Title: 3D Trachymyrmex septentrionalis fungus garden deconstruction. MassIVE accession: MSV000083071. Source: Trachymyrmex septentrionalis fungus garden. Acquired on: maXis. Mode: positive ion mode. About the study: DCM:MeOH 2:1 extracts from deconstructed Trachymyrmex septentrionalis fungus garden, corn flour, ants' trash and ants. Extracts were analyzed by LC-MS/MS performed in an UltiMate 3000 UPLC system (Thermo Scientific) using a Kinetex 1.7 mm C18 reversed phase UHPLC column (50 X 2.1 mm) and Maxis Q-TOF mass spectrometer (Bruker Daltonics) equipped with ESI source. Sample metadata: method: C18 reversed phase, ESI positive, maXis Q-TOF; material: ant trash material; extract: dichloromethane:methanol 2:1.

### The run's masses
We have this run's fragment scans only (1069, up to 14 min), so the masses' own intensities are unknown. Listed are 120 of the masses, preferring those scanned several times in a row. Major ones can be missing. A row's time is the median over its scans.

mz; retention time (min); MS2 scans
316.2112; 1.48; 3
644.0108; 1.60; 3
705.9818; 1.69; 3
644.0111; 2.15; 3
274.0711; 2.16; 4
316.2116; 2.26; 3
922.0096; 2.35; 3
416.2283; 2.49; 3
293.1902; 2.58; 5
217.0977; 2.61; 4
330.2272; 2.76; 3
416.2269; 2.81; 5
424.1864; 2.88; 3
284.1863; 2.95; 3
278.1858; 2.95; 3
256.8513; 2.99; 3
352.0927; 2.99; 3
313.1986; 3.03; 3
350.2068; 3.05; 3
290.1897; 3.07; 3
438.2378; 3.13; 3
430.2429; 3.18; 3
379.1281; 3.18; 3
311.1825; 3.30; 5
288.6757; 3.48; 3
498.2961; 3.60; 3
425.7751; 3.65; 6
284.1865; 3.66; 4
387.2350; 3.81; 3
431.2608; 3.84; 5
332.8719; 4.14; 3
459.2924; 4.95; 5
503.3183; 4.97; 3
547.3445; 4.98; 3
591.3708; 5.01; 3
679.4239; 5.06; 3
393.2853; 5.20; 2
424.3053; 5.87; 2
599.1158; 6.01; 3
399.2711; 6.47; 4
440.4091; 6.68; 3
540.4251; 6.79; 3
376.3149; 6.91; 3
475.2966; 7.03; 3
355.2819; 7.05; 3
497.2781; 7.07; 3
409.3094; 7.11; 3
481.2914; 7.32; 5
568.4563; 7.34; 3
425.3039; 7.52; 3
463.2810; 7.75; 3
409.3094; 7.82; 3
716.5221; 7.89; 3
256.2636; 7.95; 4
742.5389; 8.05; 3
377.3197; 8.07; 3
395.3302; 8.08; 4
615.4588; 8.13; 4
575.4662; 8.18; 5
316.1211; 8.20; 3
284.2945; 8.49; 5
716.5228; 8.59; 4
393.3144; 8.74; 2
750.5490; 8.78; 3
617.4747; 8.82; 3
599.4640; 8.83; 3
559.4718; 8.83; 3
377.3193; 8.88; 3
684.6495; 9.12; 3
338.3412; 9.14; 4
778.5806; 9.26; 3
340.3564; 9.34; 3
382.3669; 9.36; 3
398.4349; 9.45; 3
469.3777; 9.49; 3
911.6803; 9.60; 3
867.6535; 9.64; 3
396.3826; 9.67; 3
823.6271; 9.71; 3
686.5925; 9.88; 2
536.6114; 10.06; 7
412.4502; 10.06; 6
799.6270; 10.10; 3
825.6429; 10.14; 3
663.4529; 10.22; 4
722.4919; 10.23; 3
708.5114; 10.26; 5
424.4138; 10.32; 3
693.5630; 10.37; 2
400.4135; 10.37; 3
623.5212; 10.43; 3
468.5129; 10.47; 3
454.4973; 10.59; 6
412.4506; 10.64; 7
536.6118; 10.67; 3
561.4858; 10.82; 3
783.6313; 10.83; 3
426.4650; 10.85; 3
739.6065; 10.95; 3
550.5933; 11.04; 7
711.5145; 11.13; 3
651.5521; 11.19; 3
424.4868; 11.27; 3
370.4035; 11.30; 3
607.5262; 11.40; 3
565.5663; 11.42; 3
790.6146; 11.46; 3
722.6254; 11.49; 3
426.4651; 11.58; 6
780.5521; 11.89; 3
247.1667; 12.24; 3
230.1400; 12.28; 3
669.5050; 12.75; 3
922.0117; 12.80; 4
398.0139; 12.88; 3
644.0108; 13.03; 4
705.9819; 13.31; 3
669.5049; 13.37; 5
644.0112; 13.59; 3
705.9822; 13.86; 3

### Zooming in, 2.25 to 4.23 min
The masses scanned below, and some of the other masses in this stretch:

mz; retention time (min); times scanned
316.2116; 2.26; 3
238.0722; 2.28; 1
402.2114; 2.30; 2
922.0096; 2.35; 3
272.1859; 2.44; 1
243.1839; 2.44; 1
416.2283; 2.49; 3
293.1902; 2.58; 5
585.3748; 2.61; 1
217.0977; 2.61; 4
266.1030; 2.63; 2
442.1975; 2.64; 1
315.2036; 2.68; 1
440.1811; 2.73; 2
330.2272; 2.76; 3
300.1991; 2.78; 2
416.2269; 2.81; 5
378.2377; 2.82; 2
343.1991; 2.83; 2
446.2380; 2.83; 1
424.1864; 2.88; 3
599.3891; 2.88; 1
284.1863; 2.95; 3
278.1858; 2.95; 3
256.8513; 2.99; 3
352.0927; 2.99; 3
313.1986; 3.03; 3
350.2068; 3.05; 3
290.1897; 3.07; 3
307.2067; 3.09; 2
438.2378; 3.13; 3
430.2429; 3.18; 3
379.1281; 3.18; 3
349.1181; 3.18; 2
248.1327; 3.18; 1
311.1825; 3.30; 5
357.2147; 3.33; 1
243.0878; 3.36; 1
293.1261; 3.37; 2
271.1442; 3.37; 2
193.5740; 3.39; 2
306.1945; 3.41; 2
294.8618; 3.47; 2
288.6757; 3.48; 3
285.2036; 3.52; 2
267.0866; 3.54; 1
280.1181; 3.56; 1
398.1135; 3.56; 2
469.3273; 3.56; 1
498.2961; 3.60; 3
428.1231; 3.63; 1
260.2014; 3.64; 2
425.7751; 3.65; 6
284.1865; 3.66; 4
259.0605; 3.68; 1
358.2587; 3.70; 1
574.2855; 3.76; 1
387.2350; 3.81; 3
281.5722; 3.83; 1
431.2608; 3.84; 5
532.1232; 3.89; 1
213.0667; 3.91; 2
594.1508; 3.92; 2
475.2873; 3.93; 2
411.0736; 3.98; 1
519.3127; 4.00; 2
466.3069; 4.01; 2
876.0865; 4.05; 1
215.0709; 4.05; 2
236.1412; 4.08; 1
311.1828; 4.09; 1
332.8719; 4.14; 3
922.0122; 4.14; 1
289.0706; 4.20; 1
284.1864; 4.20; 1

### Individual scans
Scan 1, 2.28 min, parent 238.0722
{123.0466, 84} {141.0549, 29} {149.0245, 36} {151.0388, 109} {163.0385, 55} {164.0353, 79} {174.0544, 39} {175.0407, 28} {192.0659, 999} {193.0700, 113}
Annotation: Likely formula C11H11NO5 ([M+H]+, ion C11H12NO5+). Likely class: Carboxylic acids and derivatives.
Peaks:
192.0659 C10H10NO3+
164.0353 C8H6NO3+
163.0385 C9H7O3+
151.0388 C8H7O3+
Possible structures for C11H11NO5 [M+H]+ (probability):
CC(C(=O)O)N1Cc2c(O)cc(O)cc2C1=O (in silico), p=0.19
something else, p=0.81

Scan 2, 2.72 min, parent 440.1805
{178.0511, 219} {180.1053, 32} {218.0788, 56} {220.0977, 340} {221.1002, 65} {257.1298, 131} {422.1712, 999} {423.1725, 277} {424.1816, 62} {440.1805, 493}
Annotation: Ion formula C23H26N3O6+; adduct and structure open.
Peaks:
440.1805 C23H26N3O6+ (precursor)
422.1712 C23H24N3O5+
257.1298 C15H17N2O2+
220.0977 C12H14NO3+

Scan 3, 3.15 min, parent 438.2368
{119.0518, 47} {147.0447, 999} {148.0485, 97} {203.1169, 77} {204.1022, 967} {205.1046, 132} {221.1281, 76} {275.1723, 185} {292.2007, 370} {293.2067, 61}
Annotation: Neutral formula C25H31N3O4 ([M+H]+); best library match Dicoumaroyl Spermidine, SMILES O=C(C=Cc1ccc(O)cc1)NCCCCNCCCNC(=O)C=Cc1ccc(O)cc1. Regioisomers cannot be ruled out by MS2.
Peaks:
292.2007 C16H26N3O2+
221.1281 C12H17N2O2+ from *NCCCNC(=O)C=Cc1ccc(O)cc1
204.1022 C12H14NO2+ from *CCCNC(=O)C=Cc1ccc(O)cc1
203.1169 C12H15N2O+
147.0447 C9H7O2+ coumaroyl acylium

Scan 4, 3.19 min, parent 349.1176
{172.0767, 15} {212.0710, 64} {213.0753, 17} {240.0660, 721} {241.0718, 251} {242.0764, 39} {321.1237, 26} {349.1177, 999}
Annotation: Likely formula C20H16N2O4 ([M+H]+, ion C20H17N2O4+).
Peaks:
349.1177 C20H17N2O4+ (precursor)
240.0660 C14H10NO3+
212.0710 C13H10NO2+

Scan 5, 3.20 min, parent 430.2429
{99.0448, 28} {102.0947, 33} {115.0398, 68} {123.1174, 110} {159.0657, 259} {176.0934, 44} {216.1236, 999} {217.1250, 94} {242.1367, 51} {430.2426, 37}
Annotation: Likely COC(=O)CCC(=O)OCCN1C(C)(C)CC(OC(=O)CCC(=O)OC)CC1(C)C (C21H35NO8, [M+H]+). Likely class: Carboxylic acids and derivatives.
Peaks:
430.2426 C21H36NO8+ (precursor)
216.1236 C10H18NO4+
159.0657 C7H11O4+ from *CCOC(=O)CCC(=O)OC
123.1174 C9H15+
115.0398 C5H7O3+ from *C(=O)CCC(=O)OC
Possible structures for C21H35NO8 [M+H]+ (probability):
COC(=O)CCC(=O)OCCN1C(C)(C)CC(OC(=O)CCC(=O)OC)CC1(C)C, p=0.78
something else, p=0.22

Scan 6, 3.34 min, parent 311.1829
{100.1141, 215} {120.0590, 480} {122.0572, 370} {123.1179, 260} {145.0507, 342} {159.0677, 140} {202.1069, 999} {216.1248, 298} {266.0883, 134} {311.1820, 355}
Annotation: Small ions: 123.1179 C9H15+.

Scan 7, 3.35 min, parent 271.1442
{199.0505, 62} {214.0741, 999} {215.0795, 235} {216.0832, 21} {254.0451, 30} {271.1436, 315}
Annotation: Level 2: Quinolactacin A | C16H18N2O2 | [M+H]+ | CCC(C)C1NC(=O)c2c1n(C)c1ccccc1c2=O.
Peaks:
271.1436 C16H19N2O2+ (precursor)
214.0741 C12H10N2O2+•
199.0505 C11H7N2O2+

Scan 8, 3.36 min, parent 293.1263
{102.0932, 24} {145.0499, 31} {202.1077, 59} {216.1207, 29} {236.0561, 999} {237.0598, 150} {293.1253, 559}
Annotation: Appears at about the same time as scan 7, and together they fit one molecule, C16H18N2O2, as [M+H]+ there and [M+Na]+ here. Likely Quinolactacin A, CCC(C)C1N=C(O)c2c1n(C)c1ccccc1c2=O (C16H18N2O2, [M+Na]+).
Peaks:
293.1253 C16H18N2NaO2+ (precursor)
236.0561 C12H9N2NaO2+•
Possible structures for C16H18N2O2 [M+Na]+ (probability):
Quinolactacin A, CCC(C)C1N=C(O)c2c1n(C)c1ccccc1c2=O, p=0.74
Quinolactacin E, CC(C)CC1NC(=O)c2c1n(C)c1ccccc1c2=O, p=0.04
something else, p=0.22

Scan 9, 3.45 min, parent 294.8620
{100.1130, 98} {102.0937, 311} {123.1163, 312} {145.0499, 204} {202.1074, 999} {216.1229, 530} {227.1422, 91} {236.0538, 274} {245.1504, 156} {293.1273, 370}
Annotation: No confident match or formula.

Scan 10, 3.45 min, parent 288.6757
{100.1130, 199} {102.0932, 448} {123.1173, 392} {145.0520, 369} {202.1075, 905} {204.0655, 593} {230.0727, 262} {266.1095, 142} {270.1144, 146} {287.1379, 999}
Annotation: No annotation.

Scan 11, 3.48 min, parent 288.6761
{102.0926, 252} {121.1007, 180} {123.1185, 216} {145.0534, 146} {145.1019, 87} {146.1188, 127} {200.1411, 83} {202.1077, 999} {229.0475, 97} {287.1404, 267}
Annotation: Not annotated.

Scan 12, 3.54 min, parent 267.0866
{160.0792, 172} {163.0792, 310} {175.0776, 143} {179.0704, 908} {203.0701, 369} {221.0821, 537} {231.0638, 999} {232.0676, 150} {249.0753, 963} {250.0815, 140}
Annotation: Likely formula C13H14O6 ([M+H]+, ion C13H15O6+).
Peaks:
249.0753 C13H13O5+
231.0638 C13H11O4+
221.0821 C12H13O4+
203.0701 C12H11O3+
179.0704 C10H11O3+

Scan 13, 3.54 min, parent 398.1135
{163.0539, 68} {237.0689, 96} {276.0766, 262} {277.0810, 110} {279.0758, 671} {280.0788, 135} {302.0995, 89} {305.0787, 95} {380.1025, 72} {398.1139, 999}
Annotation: Neutral losses: H2O to 380.1025.

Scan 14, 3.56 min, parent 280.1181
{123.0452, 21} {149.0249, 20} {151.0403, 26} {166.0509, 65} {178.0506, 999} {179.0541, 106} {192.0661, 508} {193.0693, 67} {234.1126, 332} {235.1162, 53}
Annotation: Likely formula C14H17NO5 ([M+H]+, ion C14H18NO5+). Likely class: Carboxylic acids and derivatives.
Peaks:
234.1126 C13H16NO3+
192.0661 C10H10NO3+
178.0506 C9H8NO3+
166.0509 C8H8NO3+
Possible structures for C14H17NO5 [M+H]+ (probability):
CC(C)CC(C(=O)O)N1Cc2c(O)cc(O)cc2C1=O (in silico), p=0.22
something else, p=0.78

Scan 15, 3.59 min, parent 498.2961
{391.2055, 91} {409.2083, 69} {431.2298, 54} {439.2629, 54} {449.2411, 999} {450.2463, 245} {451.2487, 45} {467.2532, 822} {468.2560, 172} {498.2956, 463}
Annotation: Best ion formula, uncertain: C28H40N3O5+.
Peaks:
498.2956 C28H40N3O5+ (precursor)
467.2532 C27H35N2O5+
449.2411 C27H33N2O4+

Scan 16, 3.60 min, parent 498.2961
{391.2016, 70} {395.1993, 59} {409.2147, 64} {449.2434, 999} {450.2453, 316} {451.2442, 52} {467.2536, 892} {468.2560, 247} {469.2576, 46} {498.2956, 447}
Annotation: Best ion formula, uncertain: C28H40N3O5+.
Peaks:
498.2956 C28H40N3O5+ (precursor)
467.2536 C27H35N2O5+
449.2434 C27H33N2O4+

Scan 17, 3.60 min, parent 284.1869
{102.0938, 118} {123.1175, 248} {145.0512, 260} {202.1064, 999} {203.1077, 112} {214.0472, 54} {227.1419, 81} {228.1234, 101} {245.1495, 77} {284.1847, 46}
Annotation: Best ion formula, uncertain: C15H26NO4+. This scan alone may not settle the call.
Peaks:
284.1847 C15H26NO4+ (precursor)
228.1234 C11H18NO4+
202.1064 C9H16NO4+
145.0512 C9H7NO+•
123.1175 C9H15+

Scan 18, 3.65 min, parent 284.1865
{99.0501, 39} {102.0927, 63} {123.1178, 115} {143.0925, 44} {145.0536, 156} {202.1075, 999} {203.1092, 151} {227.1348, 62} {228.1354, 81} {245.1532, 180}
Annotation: Best ion formula, uncertain: C15H26NO4+. This scan alone may not settle the call.
Peaks:
202.1075 C9H16NO4+
123.1178 C9H15+

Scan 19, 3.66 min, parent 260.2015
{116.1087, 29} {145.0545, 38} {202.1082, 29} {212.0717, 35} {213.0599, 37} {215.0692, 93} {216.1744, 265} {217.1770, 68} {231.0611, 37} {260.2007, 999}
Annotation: Ion formula C17H26NO+; adduct and structure open. This scan alone may not settle the call.

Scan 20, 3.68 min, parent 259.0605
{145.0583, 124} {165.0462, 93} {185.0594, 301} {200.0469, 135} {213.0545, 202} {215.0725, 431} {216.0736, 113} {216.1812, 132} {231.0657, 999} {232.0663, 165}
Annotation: Ion formula C14H11O5+; adduct and structure open.
Peaks:
231.0657 C13H11O4+
213.0545 C13H9O3+
200.0469 C12H8O3+•
185.0594 C12H9O2+

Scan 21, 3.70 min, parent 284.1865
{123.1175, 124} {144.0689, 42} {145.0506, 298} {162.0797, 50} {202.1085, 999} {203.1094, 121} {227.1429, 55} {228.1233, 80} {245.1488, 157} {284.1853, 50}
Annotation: Best ion formula, uncertain: C15H26NO4+. This scan alone may not settle the call.
Peaks:
284.1853 C15H26NO4+ (precursor)
228.1233 C11H18NO4+
202.1085 C9H16NO4+
145.0506 C6H9O4+
123.1175 C9H15+

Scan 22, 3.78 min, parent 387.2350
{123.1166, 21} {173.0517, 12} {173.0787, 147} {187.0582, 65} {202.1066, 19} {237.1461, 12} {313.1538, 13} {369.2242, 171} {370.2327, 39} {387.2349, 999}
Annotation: Likely formula C18H36O7 ([M+Na]+, ion C18H36NaO7+). Likely class: Fatty Acyls. This scan alone may not settle the call.
Peaks:
387.2349 C18H36NaO7+ (precursor)
369.2242 C18H34NaO6+
237.1461 C12H22NaO3+
187.0582 C6H12NaO5+
173.0787 C6H14NaO4+
123.1166 C9H15+
Possible structures for C18H36O7 [M+Na]+ (probability):
[(2R,3R,4R,5S)-2,3,4,5,6-pentahydroxyhexyl] dodecanoate, CCCCCCCCCCCC(=O)OCC(O)C(O)C(O)C(O)CO, p=0.14
CCCCCCCCCCCC(=O)OC(CO)C(O)C(O)C(O)CO, p=0.13
CCCCCCCCCCCC(=O)OC(C(O)CO)C(O)C(O)CO, p=0.05
something else, p=0.68

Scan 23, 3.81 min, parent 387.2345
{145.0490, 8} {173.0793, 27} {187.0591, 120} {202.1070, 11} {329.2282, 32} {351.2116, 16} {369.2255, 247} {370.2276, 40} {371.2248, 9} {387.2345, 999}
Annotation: Likely formula C18H36O7 ([M+Na]+, ion C18H36NaO7+).
Peaks:
387.2345 C18H36NaO7+ (precursor)
369.2255 C18H34NaO6+
329.2282 C16H34NaO5+
187.0591 C8H11O5+
173.0793 C6H14NaO4+

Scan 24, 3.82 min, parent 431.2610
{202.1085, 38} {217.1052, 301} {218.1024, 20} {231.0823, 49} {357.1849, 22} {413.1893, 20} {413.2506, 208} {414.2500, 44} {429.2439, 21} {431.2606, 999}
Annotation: Likely formula C20H40O8 ([M+Na]+, ion C20H40NaO8+). This scan alone may not settle the call.
Peaks:
431.2606 C20H40NaO8+ (precursor)
413.2506 C20H38NaO7+
231.0823 C8H16NaO6+
217.1052 C8H18NaO5+

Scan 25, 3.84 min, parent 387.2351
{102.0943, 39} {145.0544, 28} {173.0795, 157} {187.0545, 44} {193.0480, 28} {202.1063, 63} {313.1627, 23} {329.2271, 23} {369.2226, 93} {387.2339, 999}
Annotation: Likely formula C18H36O7 ([M+Na]+, ion C18H36NaO7+). This scan alone may not settle the call.
Peaks:
387.2339 C18H36NaO7+ (precursor)
369.2226 C18H34NaO6+
313.1627 C14H26NaO6+
173.0795 C6H14NaO4+
Possible structures for C18H36O7 [M+Na]+ (probability):
[(2R,3R,4R,5S)-2,3,4,5,6-pentahydroxyhexyl] dodecanoate, CCCCCCCCCCCC(=O)OCC(O)C(O)C(O)C(O)CO, p=0.27
CCCCCCCCCCCC(=O)OC(CO)C(O)C(O)C(O)CO, p=0.15
CCCCCCCCCCCC(=O)OC(C(O)CO)C(O)C(O)CO, p=0.07
something else, p=0.51

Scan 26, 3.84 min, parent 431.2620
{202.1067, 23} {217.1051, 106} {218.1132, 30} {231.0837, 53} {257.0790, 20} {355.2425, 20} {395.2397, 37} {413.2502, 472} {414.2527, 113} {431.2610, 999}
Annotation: Likely formula C20H40O8 ([M+Na]+, ion C20H40NaO8+). This scan alone may not settle the call.
Peaks:
431.2610 C20H40NaO8+ (precursor)
413.2502 C20H38NaO7+
231.0837 C8H16NaO6+
217.1051 C8H18NaO5+

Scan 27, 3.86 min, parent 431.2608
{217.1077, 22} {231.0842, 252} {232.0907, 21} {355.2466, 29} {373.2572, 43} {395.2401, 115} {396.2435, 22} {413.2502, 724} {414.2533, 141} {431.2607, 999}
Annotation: Likely formula C20H40O8 ([M+Na]+, ion C20H40NaO8+). This scan alone may not settle the call.
Peaks:
431.2607 C20H40NaO8+ (precursor)
413.2502 C20H38NaO7+
231.0842 C8H16NaO6+

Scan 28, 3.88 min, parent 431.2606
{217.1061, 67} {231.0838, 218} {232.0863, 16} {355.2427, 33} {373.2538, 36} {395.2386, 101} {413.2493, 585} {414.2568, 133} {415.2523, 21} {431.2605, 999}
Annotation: Likely formula C20H40O8 ([M+Na]+, ion C20H40NaO8+). This scan alone may not settle the call.
Peaks:
431.2605 C20H40NaO8+ (precursor)
413.2493 C20H38NaO7+
373.2538 C18H38NaO6+
231.0838 C8H16NaO6+

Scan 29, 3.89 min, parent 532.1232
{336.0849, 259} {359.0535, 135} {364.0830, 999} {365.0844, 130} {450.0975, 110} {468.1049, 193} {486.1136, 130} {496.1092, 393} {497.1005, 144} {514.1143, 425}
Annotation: Best ion formula, uncertain: C28H22NO10+.
Peaks:
514.1143 C28H20NO9+
450.0975 C27H16NO6+
364.0830 C20H14NO6+
359.0535 C21H11O6+
336.0849 C19H14NO5+
Possible structures for C28H21NO10 [M+H]+ (probability):
CC1C(=O)C(O)C2c3c(O)cccc3C3Nc4c(cc(O)c5c4C(=O)c4c(O)ccc(O)c4C5=O)C2(O)C13O, p=0.12
something else, p=0.88

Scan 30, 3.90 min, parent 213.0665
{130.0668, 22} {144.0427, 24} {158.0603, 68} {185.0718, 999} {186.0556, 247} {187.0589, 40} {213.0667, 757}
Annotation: Level 2: 2-Amino-3H-phenoxazin-3-one | C12H8N2O2 | [M+H]+ | Nc1cc2nc3ccccc3oc-2cc1=O Isomers are not excluded.
Peaks:
213.0667 C12H9N2O2+ (precursor)
186.0556 C11H8NO2+
185.0718 C11H9N2O+
158.0603 C10H8NO+

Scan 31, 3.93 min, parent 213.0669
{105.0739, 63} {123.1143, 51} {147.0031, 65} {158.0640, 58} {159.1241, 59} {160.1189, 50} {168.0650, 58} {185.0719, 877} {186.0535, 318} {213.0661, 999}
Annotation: Likely 2-Amino-3H-phenoxazin-3-one, Nc1cc2nc3ccccc3oc-2cc1=O (C12H8N2O2, [M+H]+). Likely class: Benzoxazines. This scan alone may not settle the call.
Peaks:
213.0661 C12H9N2O2+ (precursor)
185.0719 C11H9N2O+
Possible structures for C12H8N2O2 [M+H]+ (probability):
2-Amino-3H-phenoxazin-3-one, Nc1cc2nc3ccccc3oc-2cc1=O, p=0.85
something else, p=0.15

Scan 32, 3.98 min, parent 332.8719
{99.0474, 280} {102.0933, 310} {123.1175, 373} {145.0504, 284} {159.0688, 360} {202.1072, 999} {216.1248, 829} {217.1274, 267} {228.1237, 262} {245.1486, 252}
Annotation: Small ions: 123.1175 C9H15+.

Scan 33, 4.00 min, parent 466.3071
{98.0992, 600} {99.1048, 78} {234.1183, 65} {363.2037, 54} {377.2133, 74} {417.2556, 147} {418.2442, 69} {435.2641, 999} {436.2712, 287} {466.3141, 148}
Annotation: Likely formula C28H39N3O3 ([M+H]+, ion C28H40N3O3+).
Peaks:
436.2712 C27H36N2O3+•
435.2641 C27H35N2O3+
417.2556 C27H33N2O2+
377.2133 C25H29O3+
Possible structures for C28H39N3O3 [M+H]+ (probability):
Deoxycitrinadin B, CNC12CN3C(C)CCCC3CC1C(C)(C)C1(C2)C(=O)Nc2c(C(=O)C3OC3(C)C)cccc21, p=0.51
CNC12CN3C(C)CC(O)CC3CC1(O)C(C)(C)C1(C2)C(=O)Nc2c(C#CC(C)C)cccc21, p=0.04
something else, p=0.45

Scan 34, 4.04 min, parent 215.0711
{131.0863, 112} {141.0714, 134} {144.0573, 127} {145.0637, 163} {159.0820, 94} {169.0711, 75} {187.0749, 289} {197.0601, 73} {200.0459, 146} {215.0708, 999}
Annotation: Ion formula C13H11O3+; adduct and structure open. This scan alone may not settle the call.
Peaks:
215.0708 C13H11O3+ (precursor)
200.0459 C12H8O3+•
197.0601 C13H9O2+
187.0749 C12H11O2+
145.0637 C10H9O+
144.0573 C10H8O+•
131.0863 C10H11+
Possible structures for C13H10O3 [M+H]+ (probability):
4,5'-Dimethylangelicin, Cc1cc2c(ccc3c(C)cc(=O)oc32)o1, p=0.06
4,4'-Dimethylangelicin, Cc1cc(=O)oc2c1ccc1occ(C)c12, p=0.04
1,7-dimethylpyrano[3,4-b][1]benzofuran-3-one, Cc1ccc2c(c1)oc1c(C)oc(=O)cc12, p=0.03
10-methyl-8H-pyrano[3,2-g]chromen-2-one, Cc1c2c(cc3ccc(=O)oc13)C=CCO2, p=0.03
something else, p=0.84

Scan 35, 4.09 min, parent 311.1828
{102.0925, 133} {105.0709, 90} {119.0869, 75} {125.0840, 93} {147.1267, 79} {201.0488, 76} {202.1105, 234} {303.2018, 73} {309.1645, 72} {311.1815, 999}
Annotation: Small ions: 105.0709 C8H9+.

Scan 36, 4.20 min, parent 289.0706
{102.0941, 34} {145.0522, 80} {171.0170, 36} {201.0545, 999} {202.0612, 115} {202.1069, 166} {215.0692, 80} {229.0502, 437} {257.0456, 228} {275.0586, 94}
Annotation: Likely formula C15H12O6 ([M+H]+, ion C15H13O6+).
Peaks:
257.0456 C14H9O5+
229.0502 C13H9O4+
215.0692 C13H11O3+
202.0612 C12H10O3+•
201.0545 C12H9O3+

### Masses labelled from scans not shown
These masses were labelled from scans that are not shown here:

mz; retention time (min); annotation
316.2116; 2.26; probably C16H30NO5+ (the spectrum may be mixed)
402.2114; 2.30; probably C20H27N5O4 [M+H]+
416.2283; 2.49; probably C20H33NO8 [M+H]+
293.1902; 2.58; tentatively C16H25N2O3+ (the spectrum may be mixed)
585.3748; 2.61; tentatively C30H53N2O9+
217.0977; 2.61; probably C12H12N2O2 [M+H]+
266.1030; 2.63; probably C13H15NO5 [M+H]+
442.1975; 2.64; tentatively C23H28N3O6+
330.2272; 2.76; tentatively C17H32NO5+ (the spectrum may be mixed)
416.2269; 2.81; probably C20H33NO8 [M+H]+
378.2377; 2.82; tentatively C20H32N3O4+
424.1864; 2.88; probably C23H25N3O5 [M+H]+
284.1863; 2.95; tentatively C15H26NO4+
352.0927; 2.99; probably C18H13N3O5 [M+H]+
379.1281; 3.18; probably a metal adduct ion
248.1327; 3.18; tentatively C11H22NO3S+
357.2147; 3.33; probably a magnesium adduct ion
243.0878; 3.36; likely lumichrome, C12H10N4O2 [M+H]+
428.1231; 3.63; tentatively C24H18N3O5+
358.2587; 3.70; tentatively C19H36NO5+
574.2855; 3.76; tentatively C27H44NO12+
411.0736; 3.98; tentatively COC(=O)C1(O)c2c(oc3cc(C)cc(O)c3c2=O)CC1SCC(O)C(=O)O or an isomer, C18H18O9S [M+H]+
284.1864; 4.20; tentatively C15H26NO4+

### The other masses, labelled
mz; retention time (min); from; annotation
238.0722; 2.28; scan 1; probably C11H11NO5 [M+H]+
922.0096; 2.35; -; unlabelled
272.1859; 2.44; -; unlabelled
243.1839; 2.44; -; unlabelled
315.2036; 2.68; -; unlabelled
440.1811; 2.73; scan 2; C23H26N3O6+
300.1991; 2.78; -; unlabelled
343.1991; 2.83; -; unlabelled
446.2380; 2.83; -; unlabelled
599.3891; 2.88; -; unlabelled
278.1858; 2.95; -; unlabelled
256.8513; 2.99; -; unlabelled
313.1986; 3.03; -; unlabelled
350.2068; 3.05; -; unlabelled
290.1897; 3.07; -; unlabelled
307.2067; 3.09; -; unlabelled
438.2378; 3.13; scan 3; putatively Dicoumaroyl Spermidine, C25H31N3O4 [M+H]+
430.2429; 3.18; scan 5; likely COC(=O)CCC(=O)OCCN1C(C)(C)CC(OC(=O)CCC(=O)OC)CC1(C)C, C21H35NO8 [M+H]+, usually a lab contaminant
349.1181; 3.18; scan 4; probably C20H16N2O4 [M+H]+
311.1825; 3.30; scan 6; unlabelled
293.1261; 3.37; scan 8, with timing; probably [M+Na]+ of the molecule that gives 271.1442 (putatively Quinolactacin A)
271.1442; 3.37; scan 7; putatively Quinolactacin A, C16H18N2O2 [M+H]+
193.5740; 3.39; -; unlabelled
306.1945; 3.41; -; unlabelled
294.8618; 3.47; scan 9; unlabelled
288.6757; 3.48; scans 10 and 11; unlabelled
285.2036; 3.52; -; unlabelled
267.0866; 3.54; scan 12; probably C13H14O6 [M+H]+
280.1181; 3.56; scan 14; probably C14H17NO5 [M+H]+
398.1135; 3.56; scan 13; unlabelled
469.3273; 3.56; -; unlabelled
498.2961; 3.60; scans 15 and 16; tentatively C28H40N3O5+
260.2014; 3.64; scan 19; probably C17H26NO+
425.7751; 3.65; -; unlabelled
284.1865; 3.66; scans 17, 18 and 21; tentatively C15H26NO4+
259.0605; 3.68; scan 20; C14H11O5+
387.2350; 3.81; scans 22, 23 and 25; probably C18H36O7 [M+Na]+, in a PEG-type series, so probably a contaminant
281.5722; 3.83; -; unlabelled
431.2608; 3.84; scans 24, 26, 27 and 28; probably C20H40O8 [M+Na]+, in a PEG-type series, so probably a contaminant
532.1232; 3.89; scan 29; tentatively C28H22NO10+
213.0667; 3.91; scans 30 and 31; putatively 2-Amino-3H-phenoxazin-3-one, C12H8N2O2 [M+H]+
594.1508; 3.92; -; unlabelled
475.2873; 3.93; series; probably an ethoxylated polymer, in a series 44.026 Da apart in neutral mass
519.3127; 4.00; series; probably an ethoxylated polymer, in a series 44.026 Da apart in neutral mass
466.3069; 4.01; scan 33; probably C28H39N3O3 [M+H]+
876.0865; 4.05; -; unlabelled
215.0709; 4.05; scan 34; probably C13H11O3+
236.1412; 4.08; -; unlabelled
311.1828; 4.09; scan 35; unlabelled
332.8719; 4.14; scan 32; unlabelled
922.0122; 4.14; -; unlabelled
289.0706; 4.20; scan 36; probably C15H12O6 [M+H]+

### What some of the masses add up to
- At 3.37 min, 2 masses probably come from one molecule, putatively Quinolactacin A (C16H18N2O2): 271.1442 [M+H]+ and 293.1261 [M+Na]+.